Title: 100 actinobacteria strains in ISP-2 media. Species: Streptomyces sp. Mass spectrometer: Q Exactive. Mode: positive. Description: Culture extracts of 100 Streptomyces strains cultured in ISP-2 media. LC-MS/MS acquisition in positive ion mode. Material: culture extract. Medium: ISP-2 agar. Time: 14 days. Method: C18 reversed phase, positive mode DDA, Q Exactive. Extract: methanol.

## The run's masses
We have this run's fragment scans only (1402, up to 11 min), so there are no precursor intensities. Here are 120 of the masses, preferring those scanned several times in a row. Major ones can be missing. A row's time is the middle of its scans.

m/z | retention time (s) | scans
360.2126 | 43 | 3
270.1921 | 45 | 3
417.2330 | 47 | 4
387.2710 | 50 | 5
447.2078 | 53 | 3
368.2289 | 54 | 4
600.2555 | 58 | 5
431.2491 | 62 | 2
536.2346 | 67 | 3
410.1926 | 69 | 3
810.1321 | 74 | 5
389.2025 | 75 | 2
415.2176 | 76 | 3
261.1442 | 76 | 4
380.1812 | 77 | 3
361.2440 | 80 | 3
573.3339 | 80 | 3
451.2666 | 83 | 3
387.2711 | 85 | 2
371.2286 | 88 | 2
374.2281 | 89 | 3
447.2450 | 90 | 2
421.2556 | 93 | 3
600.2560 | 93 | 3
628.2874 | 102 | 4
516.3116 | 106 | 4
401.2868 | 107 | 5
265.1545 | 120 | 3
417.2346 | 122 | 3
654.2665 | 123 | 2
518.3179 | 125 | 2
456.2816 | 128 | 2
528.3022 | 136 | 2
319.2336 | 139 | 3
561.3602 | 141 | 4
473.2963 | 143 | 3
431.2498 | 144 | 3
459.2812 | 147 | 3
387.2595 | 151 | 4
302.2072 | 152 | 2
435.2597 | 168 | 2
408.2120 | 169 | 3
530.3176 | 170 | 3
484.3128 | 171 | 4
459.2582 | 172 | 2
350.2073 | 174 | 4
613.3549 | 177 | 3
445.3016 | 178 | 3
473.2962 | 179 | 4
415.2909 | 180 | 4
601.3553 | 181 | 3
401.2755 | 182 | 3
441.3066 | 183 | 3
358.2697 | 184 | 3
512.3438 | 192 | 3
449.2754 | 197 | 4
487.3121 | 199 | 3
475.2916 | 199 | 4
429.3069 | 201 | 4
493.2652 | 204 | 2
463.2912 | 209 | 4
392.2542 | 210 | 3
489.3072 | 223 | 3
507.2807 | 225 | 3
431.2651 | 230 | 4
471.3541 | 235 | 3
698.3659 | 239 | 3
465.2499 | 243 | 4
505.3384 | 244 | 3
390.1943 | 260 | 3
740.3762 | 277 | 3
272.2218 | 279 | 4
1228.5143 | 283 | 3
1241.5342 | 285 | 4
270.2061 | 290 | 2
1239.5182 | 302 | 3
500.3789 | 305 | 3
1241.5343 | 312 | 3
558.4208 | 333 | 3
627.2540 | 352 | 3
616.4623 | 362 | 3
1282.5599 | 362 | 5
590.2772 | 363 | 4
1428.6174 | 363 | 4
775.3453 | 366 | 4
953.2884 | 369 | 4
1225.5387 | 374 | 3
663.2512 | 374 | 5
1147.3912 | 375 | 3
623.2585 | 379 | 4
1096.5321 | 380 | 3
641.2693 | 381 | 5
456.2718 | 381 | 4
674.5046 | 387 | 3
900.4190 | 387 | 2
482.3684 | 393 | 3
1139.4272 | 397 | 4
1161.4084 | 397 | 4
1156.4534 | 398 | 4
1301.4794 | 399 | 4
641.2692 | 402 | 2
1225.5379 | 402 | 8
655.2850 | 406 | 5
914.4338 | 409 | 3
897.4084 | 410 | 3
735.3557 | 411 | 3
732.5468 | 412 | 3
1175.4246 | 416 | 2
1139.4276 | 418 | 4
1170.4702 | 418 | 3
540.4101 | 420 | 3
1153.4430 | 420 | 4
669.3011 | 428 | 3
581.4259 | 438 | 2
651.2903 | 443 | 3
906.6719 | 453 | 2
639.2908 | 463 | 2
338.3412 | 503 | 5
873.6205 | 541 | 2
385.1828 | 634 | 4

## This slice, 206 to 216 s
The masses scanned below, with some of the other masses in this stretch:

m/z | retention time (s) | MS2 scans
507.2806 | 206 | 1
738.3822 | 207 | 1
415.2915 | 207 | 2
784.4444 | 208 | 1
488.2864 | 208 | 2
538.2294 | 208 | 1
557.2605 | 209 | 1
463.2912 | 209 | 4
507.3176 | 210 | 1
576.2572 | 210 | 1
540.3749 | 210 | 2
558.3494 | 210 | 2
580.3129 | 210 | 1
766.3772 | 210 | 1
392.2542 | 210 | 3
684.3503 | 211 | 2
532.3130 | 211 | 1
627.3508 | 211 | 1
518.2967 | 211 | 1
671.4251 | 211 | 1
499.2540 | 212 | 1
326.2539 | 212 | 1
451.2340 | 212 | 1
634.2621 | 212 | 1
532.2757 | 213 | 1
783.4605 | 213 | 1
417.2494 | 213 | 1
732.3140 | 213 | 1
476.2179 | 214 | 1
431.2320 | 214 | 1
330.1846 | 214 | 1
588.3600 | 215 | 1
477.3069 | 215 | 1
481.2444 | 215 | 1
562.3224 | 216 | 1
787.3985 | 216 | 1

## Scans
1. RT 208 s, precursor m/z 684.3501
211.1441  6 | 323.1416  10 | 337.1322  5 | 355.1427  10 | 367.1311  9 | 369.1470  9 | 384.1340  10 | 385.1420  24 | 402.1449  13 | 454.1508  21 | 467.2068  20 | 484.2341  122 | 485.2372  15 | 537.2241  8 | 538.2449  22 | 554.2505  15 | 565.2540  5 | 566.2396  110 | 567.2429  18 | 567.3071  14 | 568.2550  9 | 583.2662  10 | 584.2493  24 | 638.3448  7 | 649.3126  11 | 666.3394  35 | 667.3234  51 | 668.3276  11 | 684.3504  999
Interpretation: Losses from the precursor: NH3 to 667.3234, H2O to 666.3394.

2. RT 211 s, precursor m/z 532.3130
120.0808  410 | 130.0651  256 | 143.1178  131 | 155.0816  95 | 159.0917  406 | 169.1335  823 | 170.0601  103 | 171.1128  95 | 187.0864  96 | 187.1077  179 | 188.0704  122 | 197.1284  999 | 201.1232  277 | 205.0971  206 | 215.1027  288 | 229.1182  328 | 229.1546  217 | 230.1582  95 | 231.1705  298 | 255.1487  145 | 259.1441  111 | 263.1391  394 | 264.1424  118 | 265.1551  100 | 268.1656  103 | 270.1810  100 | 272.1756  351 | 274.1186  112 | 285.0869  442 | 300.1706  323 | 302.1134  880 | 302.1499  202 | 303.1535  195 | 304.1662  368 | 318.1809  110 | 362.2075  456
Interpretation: Tentative composition C27H42N5O6+. Estimated probability 0.86.
Assigned peaks:
362.2075 = C19H28N3O4+
318.1809 = C17H24N3O3+
304.1662 = C16H22N3O3+
302.1499 = C16H20N3O3+
302.1134 = C15H16N3O4+
300.1706 = C17H22N3O2+
285.0869 = C15H13N2O4+
274.1186 = C14H16N3O3+
272.1756 = C16H22N3O+
270.1810 = C13H24N3O3+
268.1656 = C13H22N3O3+
265.1551 = C14H21N2O3+
263.1391 = C14H19N2O3+
259.1441 = C15H19N2O2+
255.1487 = C16H19N2O+
231.1705 = C11H23N2O3+
229.1546 = C11H21N2O3+
229.1182 = C10H17N2O4+
215.1027 = C9H15N2O4+
205.0971 = C11H13N2O2+
201.1232 = C9H17N2O3+
197.1284 = C10H17N2O2+
188.0704 = C11H10NO2+
187.1077 = C8H15N2O3+
187.0864 = C11H11N2O+
171.1128 = C8H15N2O2+
170.0601 = C11H8NO+
169.1335 = C9H17N2O+
159.0917 = C10H11N2+
155.0816 = C7H11N2O2+
143.1178 = C7H15N2O+
130.0651 = C9H8N+
120.0808 = C8H10N+

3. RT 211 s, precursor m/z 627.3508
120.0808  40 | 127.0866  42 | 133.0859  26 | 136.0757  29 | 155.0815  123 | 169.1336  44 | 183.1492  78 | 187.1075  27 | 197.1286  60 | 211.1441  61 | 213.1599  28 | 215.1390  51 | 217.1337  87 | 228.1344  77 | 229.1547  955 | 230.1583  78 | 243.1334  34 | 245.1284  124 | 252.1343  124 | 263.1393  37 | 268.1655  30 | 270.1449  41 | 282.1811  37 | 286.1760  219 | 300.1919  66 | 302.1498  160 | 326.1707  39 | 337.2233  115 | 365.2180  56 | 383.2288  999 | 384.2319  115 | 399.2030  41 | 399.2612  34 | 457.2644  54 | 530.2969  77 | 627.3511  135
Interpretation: Tentatively Isoleucine, L-prolyl-phenylalanyl-prolylglycyl-prolyl-, CCC(C)C(NC(=O)C1CCCN1C(=O)CNC(=O)C1CCCN1C(=O)C(Cc1ccccc1)NC(=O)C1CCCN1)C(=O)O or a related isomer (C32H46N6O7, [M+H]+). Estimated probability 0.70. Likely class: Polypeptides.
Assigned peaks:
627.3511 = C32H47N6O7+ (precursor)
530.2969 = C27H40N5O6+
457.2644 = C21H37N4O7+
399.2030 = C21H27N4O4+
383.2288 = C18H31N4O5+
365.2180 = C18H29N4O4+
302.1498 = C16H20N3O3+
300.1919 = C14H26N3O4+
286.1760 = C13H24N3O4+
270.1449 = C12H20N3O4+
252.1343 = C12H18N3O3+
245.1284 = C14H17N2O2+
229.1547 = C11H21N2O3+
228.1344 = C10H18N3O3+
217.1337 = C13H17N2O+
215.1390 = C10H19N2O3+
211.1441 = C11H19N2O2+
197.1286 = C10H17N2O2+
183.1492 = C10H19N2O+
169.1336 = C9H17N2O+
155.0815 = C7H11N2O2+
127.0866 = C6H11N2O+
120.0808 = C8H10N+

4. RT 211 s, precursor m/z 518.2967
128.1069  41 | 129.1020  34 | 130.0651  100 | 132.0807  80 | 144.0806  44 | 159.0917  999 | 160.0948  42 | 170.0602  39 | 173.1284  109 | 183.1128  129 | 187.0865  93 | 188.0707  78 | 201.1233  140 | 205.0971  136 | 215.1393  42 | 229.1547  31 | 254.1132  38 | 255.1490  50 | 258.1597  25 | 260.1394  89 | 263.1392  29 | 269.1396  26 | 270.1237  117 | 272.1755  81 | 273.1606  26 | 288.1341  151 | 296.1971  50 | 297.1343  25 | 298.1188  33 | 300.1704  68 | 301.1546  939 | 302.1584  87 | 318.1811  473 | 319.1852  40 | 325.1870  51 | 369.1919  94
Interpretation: C26H40N5O6+; most likely C26H39N5O6 as [M+H]+. No structure assigned. Estimated probability 0.75.
Assigned peaks:
369.1919 = C20H25N4O3+
325.1870 = C15H25N4O4+
318.1811 = C17H24N3O3+
301.1546 = C17H21N2O3+
300.1704 = C17H22N3O2+
296.1971 = C15H26N3O3+
288.1341 = C15H18N3O3+
272.1755 = C16H22N3O+
270.1237 = C15H16N3O2+
260.1394 = C14H18N3O2+
255.1490 = C16H19N2O+
215.1393 = C10H19N2O3+
205.0971 = C11H13N2O2+
201.1233 = C9H17N2O3+
188.0707 = C11H10NO2+
187.0865 = C11H11N2O+
183.1128 = C9H15N2O2+
173.1284 = C8H17N2O2+
159.0917 = C10H11N2+
144.0806 = C10H10N+
132.0807 = C9H10N+
130.0651 = C9H8N+
128.1069 = C7H14NO+

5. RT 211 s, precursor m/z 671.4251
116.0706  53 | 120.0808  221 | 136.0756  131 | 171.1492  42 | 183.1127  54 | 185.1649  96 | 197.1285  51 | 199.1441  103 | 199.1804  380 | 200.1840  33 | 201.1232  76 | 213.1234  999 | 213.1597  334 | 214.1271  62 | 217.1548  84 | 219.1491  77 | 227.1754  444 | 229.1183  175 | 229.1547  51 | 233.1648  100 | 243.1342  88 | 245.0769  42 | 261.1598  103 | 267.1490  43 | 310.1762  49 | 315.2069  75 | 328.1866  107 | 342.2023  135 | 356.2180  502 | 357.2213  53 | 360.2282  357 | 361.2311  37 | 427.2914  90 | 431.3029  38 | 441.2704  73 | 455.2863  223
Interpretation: Fragments with one fitting formula: 120.0808 C8H10N+, 116.0706 C5H10NO2+. Commonly read as 120.0808 (phenylalanine immonium), though other structures fit.

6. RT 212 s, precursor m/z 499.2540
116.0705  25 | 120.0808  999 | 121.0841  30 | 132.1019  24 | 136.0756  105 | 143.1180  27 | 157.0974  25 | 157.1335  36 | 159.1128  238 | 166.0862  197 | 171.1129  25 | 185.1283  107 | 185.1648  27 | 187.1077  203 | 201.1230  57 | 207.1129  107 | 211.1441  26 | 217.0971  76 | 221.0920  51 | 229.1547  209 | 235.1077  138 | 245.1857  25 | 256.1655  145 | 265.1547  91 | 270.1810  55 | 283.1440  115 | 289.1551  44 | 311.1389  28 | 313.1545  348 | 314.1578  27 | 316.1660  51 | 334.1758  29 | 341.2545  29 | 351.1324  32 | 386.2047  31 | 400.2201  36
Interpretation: C26H35N4O6+; most likely C26H34N4O6 as [M+H]+. No structure assigned. Estimated probability 0.72.
Assigned peaks:
316.1660 = C17H22N3O3+
313.1545 = C18H21N2O3+
289.1551 = C16H21N2O3+
283.1440 = C17H19N2O2+
270.1810 = C13H24N3O3+
265.1547 = C14H21N2O3+
256.1655 = C12H22N3O3+
235.1077 = C12H15N2O3+
229.1547 = C11H21N2O3+
221.0920 = C11H13N2O3+
217.0971 = C12H13N2O2+
207.1129 = C11H15N2O2+
201.1230 = C9H17N2O3+
187.1077 = C8H15N2O3+
185.1283 = C9H17N2O2+
166.0862 = C9H12NO2+
159.1128 = C7H15N2O2+
136.0756 = C8H10NO+
120.0808 = C8H10N+

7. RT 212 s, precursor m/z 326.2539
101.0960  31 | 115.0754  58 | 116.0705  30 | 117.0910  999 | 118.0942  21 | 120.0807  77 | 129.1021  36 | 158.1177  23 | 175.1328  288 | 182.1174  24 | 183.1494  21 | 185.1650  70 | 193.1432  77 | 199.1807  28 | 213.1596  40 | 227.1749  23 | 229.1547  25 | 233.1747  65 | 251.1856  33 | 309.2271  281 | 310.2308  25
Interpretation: Tentatively PPG (5), CC(O)COC(C)COC(C)COC(C)COC(C)CO or a related isomer (C15H32O6, [M+NH4]+). Estimated probability 0.55. Likely class: Organooxygen compounds.
Structure candidates for C15H32O6 [M+NH4]+, most likely first:
PPG (5), CC(O)COC(C)COC(C)COC(C)COC(C)CO: 0.32
OCCCOCCCOCCCOCCCOCCCO: 0.22
CC(O)COCC(C)OCC(C)OCC(C)OCC(C)O (in silico): 0.06
CC(O)COC(C)COCC(C)OCC(C)OCC(C)O: 0.04
CC(O)COCC(C)OC(C)COCC(C)OC(C)CO: 0.03
other: 0.33
Assigned peaks:
309.2271 = C15H33O6+
233.1747 = C12H25O4+
193.1432 = C9H21O4+
175.1328 = C9H19O3+
117.0910 = C6H13O2+
115.0754 = C6H11O2+

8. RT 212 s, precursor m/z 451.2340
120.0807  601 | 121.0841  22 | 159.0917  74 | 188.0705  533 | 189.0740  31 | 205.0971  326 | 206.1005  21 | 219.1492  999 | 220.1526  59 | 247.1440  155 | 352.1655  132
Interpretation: Tentatively CC(C)C(N)C(=O)NC(Cc1ccccc1)C(=O)NC(Cc1c[nH]c2ccccc12)C(=O)O or a related isomer (C25H30N4O4, [M+H]+). Estimated probability 0.64.
Assigned peaks:
352.1655 = C20H22N3O3+
247.1440 = C14H19N2O2+
219.1492 = C13H19N2O+
205.0971 = C11H13N2O2+
188.0705 = C11H10NO2+
159.0917 = C10H11N2+
120.0807 = C8H10N+

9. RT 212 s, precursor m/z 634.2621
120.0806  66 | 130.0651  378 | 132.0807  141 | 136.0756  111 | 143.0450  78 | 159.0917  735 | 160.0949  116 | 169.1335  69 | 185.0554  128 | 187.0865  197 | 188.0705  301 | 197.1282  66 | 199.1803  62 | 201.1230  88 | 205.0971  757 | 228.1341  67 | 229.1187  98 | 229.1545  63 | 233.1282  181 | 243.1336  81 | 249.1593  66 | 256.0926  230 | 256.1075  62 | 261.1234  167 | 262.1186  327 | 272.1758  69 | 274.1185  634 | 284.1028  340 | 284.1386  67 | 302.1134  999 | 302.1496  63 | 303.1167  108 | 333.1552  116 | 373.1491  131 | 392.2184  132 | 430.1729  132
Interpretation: Tentative composition C31H36N7O8+. Estimated probability 0.81.
Assigned peaks:
430.1729 = C20H24N5O6+
302.1496 = C16H20N3O3+
284.1386 = C16H18N3O2+
284.1028 = C15H14N3O3+
274.1185 = C14H16N3O3+
272.1758 = C16H22N3O+
262.1186 = C13H16N3O3+
261.1234 = C14H17N2O3+
256.1075 = C14H14N3O2+
256.0926 = C10H14N3O5+
249.1593 = C14H21N2O2+
243.1336 = C11H19N2O4+
233.1282 = C13H17N2O2+
229.1545 = C11H21N2O3+
228.1341 = C10H18N3O3+
205.0971 = C11H13N2O2+
201.1230 = C9H17N2O3+
199.1803 = C11H23N2O+
197.1282 = C10H17N2O2+
188.0705 = C11H10NO2+
187.0865 = C11H11N2O+
185.0554 = C7H9N2O4+
169.1335 = C9H17N2O+
159.0917 = C10H11N2+
143.0450 = C5H7N2O3+
136.0756 = C8H10NO+
132.0807 = C9H10N+
130.0651 = C9H8N+
120.0806 = C8H10N+

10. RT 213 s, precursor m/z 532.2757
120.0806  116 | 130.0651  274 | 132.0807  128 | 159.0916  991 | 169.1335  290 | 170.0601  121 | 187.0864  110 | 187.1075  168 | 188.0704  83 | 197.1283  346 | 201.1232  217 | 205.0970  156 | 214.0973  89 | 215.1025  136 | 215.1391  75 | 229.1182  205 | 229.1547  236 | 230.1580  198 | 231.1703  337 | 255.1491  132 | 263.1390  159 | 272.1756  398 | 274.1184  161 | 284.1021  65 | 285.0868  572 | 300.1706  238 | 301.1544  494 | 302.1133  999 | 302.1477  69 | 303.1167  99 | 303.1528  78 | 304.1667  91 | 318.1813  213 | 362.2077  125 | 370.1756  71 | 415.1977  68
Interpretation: Tentative composition C26H38N5O7+. Estimated probability 0.57.
Assigned peaks:
415.1977 = C21H27N4O5+
370.1756 = C20H24N3O4+
362.2077 = C19H28N3O4+
318.1813 = C17H24N3O3+
304.1667 = C16H22N3O3+
302.1133 = C15H16N3O4+
301.1544 = C17H21N2O3+
300.1706 = C17H22N3O2+
285.0868 = C15H13N2O4+
284.1021 = C15H14N3O3+
274.1184 = C14H16N3O3+
272.1756 = C16H22N3O+
263.1390 = C14H19N2O3+
255.1491 = C16H19N2O+
231.1703 = C11H23N2O3+
229.1547 = C11H21N2O3+
229.1182 = C10H17N2O4+
215.1391 = C10H19N2O3+
215.1025 = C9H15N2O4+
214.0973 = C12H12N3O+
205.0970 = C11H13N2O2+
201.1232 = C9H17N2O3+
197.1283 = C10H17N2O2+
188.0704 = C11H10NO2+
187.1075 = C8H15N2O3+
187.0864 = C11H11N2O+
170.0601 = C11H8NO+
169.1335 = C9H17N2O+
159.0916 = C10H11N2+
132.0807 = C9H10N+
130.0651 = C9H8N+
120.0806 = C8H10N+

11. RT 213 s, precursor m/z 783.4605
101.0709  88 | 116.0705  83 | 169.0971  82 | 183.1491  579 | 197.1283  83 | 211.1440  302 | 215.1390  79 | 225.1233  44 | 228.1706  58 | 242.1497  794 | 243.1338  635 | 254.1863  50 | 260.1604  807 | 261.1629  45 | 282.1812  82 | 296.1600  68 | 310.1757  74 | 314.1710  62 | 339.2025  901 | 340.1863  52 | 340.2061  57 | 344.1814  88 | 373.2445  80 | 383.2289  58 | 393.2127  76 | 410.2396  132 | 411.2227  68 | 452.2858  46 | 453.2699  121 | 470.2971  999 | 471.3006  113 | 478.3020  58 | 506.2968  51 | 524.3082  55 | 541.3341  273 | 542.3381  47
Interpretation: Fragments with one fitting formula: 116.0705 C5H10NO2+, 101.0709 C4H9N2O+.

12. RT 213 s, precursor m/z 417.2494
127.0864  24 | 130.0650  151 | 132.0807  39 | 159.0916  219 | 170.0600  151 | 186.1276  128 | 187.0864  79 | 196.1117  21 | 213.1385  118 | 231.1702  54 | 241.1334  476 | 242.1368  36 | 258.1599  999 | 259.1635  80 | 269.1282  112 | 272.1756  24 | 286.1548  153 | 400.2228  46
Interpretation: C22H33N4O4+; most likely C22H32N4O4 as [M+H]+. No structure assigned. Estimated probability 0.92.
Structure candidates for C22H32N4O4 [M+H]+, most likely first:
CC(C)CC(NC(=O)C(NC(=O)C(N)Cc1c[nH]c2ccccc12)C(C)C)C(=O)O: 0.14
CCC(C)C(NC(=O)C(NC(=O)C(N)Cc1c[nH]c2ccccc12)C(C)C)C(=O)O: 0.10
other: 0.76
Assigned peaks:
400.2228 = C22H30N3O4+
286.1548 = C16H20N3O2+
269.1282 = C16H17N2O2+
258.1599 = C15H20N3O+
241.1334 = C15H17N2O+
231.1702 = C11H23N2O3+
213.1385 = C14H17N2+
187.0864 = C11H11N2O+
186.1276 = C13H16N+
170.0600 = C11H8NO+
159.0916 = C10H11N2+
130.0650 = C9H8N+

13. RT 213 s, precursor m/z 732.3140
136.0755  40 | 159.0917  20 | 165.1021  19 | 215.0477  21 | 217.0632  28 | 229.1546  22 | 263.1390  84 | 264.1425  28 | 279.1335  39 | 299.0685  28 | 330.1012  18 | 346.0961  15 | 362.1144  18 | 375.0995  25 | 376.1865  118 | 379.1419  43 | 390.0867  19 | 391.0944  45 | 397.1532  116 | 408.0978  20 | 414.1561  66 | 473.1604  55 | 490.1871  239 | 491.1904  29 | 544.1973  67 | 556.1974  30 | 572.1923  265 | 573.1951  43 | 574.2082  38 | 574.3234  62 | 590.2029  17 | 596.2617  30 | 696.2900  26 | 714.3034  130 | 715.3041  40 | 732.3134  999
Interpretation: Losses from the precursor: H2O to 714.3034. Fragments with one fitting formula: 159.0917 C10H11N2+. Tentative formulas, best first: C39H46N3O11+ 0.13.

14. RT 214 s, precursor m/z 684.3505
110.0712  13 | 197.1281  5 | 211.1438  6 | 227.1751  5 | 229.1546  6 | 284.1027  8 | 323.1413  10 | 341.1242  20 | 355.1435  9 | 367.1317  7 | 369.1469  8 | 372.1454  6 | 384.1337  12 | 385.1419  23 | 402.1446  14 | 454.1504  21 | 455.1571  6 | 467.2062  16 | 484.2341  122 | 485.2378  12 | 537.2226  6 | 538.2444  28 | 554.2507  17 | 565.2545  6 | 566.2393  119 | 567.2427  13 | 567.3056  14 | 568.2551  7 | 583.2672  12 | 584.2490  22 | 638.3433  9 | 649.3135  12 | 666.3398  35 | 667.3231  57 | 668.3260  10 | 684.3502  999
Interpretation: C34H47FN7O7+ fits the precursor's mass; [M+H]+ of C34H46FN7O7. Structure not assigned.
Assigned peaks:
684.3502 = C34H47FN7O7+ (precursor)
667.3231 = C34H44FN6O7+
666.3398 = C34H45FN7O6+
649.3135 = C34H42FN6O6+
584.2490 = C29H35FN5O7+
583.2672 = C29H36FN6O6+
568.2551 = C29H35FN5O6+
566.2393 = C29H33FN5O6+
565.2545 = C29H34FN6O5+
554.2507 = C27H33FN7O5+
455.1571 = C22H23N4O7+
229.1546 = C11H21N2O3+
227.1751 = C12H23N2O2+
211.1438 = C11H19N2O2+
197.1281 = C10H17N2O2+
110.0712 = C5H8N3+

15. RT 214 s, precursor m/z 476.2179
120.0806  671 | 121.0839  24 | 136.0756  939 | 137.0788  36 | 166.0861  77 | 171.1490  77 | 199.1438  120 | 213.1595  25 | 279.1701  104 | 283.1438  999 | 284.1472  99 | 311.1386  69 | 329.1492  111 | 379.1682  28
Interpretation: C27H30N3O5+; most likely C27H29N3O5 as [M+H]+. No structure assigned. Estimated probability 0.97.
Structure candidates for C27H29N3O5 [M+H]+, most likely first:
Phe-Tyr-Phe, NC(Cc1ccccc1)C(=O)NC(Cc1ccc(O)cc1)C(=O)NC(Cc1ccccc1)C(=O)O: 0.49
Tyr-Phe-Phe, NC(Cc1ccc(O)cc1)C(=O)NC(Cc1ccccc1)C(=O)NC(Cc1ccccc1)C(=O)O: 0.13
Phe-Phe-Tyr, NC(Cc1ccccc1)C(=O)NC(Cc1ccccc1)C(=O)NC(Cc1ccc(O)cc1)C(=O)O: 0.11
other: 0.27
Assigned peaks:
329.1492 = C18H21N2O4+
311.1386 = C18H19N2O3+
283.1438 = C17H19N2O2+
279.1701 = C15H23N2O3+
199.1438 = C10H19N2O2+
171.1490 = C9H19N2O+
166.0861 = C9H12NO2+
136.0756 = C8H10NO+
120.0806 = C8H10N+

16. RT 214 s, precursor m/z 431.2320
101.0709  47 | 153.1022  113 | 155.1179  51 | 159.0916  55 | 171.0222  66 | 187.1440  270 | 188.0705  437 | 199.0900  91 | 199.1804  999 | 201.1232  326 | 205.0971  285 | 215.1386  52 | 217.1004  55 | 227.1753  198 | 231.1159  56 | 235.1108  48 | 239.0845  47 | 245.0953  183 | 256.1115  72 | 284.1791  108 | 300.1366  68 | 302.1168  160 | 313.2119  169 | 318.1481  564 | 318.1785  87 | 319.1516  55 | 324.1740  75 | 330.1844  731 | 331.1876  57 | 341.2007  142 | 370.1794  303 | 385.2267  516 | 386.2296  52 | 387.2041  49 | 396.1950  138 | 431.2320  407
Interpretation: Losses from the precursor: H2O + NH3 to 396.1950, CH2O2 to 385.2267. Fragments with one fitting formula: 159.0916 C10H11N2+. Tentative formulas, best first: C19H35N4O5S+ 0.44.

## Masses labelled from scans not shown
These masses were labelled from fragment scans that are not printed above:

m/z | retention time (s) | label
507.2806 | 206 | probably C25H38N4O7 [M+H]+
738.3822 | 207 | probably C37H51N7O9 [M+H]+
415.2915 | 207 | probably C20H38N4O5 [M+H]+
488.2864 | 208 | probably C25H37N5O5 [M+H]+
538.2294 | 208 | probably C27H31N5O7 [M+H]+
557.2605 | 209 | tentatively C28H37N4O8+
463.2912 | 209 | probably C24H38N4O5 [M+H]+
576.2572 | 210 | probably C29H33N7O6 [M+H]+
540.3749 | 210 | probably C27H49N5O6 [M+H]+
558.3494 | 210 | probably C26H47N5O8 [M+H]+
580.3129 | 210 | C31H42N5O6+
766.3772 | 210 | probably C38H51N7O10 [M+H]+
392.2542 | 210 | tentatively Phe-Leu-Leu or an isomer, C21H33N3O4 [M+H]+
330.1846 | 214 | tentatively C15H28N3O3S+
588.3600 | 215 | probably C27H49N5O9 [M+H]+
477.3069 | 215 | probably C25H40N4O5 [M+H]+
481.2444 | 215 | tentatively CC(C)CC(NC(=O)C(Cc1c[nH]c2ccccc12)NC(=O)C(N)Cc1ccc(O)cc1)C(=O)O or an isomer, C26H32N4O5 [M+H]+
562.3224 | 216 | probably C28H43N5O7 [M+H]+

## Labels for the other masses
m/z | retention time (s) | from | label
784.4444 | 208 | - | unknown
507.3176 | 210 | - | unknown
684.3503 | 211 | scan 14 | probably C34H46FN7O7 [M+H]+
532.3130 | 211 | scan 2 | tentatively C27H42N5O6+
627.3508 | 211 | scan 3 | tentatively Isoleucine, L-prolyl-phenylalanyl-prolylglycyl-prolyl- or an isomer, C32H46N6O7 [M+H]+
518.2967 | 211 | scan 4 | probably C26H39N5O6 [M+H]+
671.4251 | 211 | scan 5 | unknown
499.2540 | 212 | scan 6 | probably C26H34N4O6 [M+H]+
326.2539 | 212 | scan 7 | tentatively PPG (5) or an isomer, C15H32O6 [M+NH4]+, usually a lab contaminant
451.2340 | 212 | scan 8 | tentatively CC(C)C(N)C(=O)NC(Cc1ccccc1)C(=O)NC(Cc1c[nH]c2ccccc12)C(=O)O or an isomer, C25H30N4O4 [M+H]+
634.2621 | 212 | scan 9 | tentatively C31H36N7O8+
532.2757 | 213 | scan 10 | tentatively C26H38N5O7+
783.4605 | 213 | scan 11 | unknown
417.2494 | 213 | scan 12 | probably C22H32N4O4 [M+H]+
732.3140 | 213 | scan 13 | unknown
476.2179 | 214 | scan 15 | probably C27H29N3O5 [M+H]+
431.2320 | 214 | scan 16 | unknown
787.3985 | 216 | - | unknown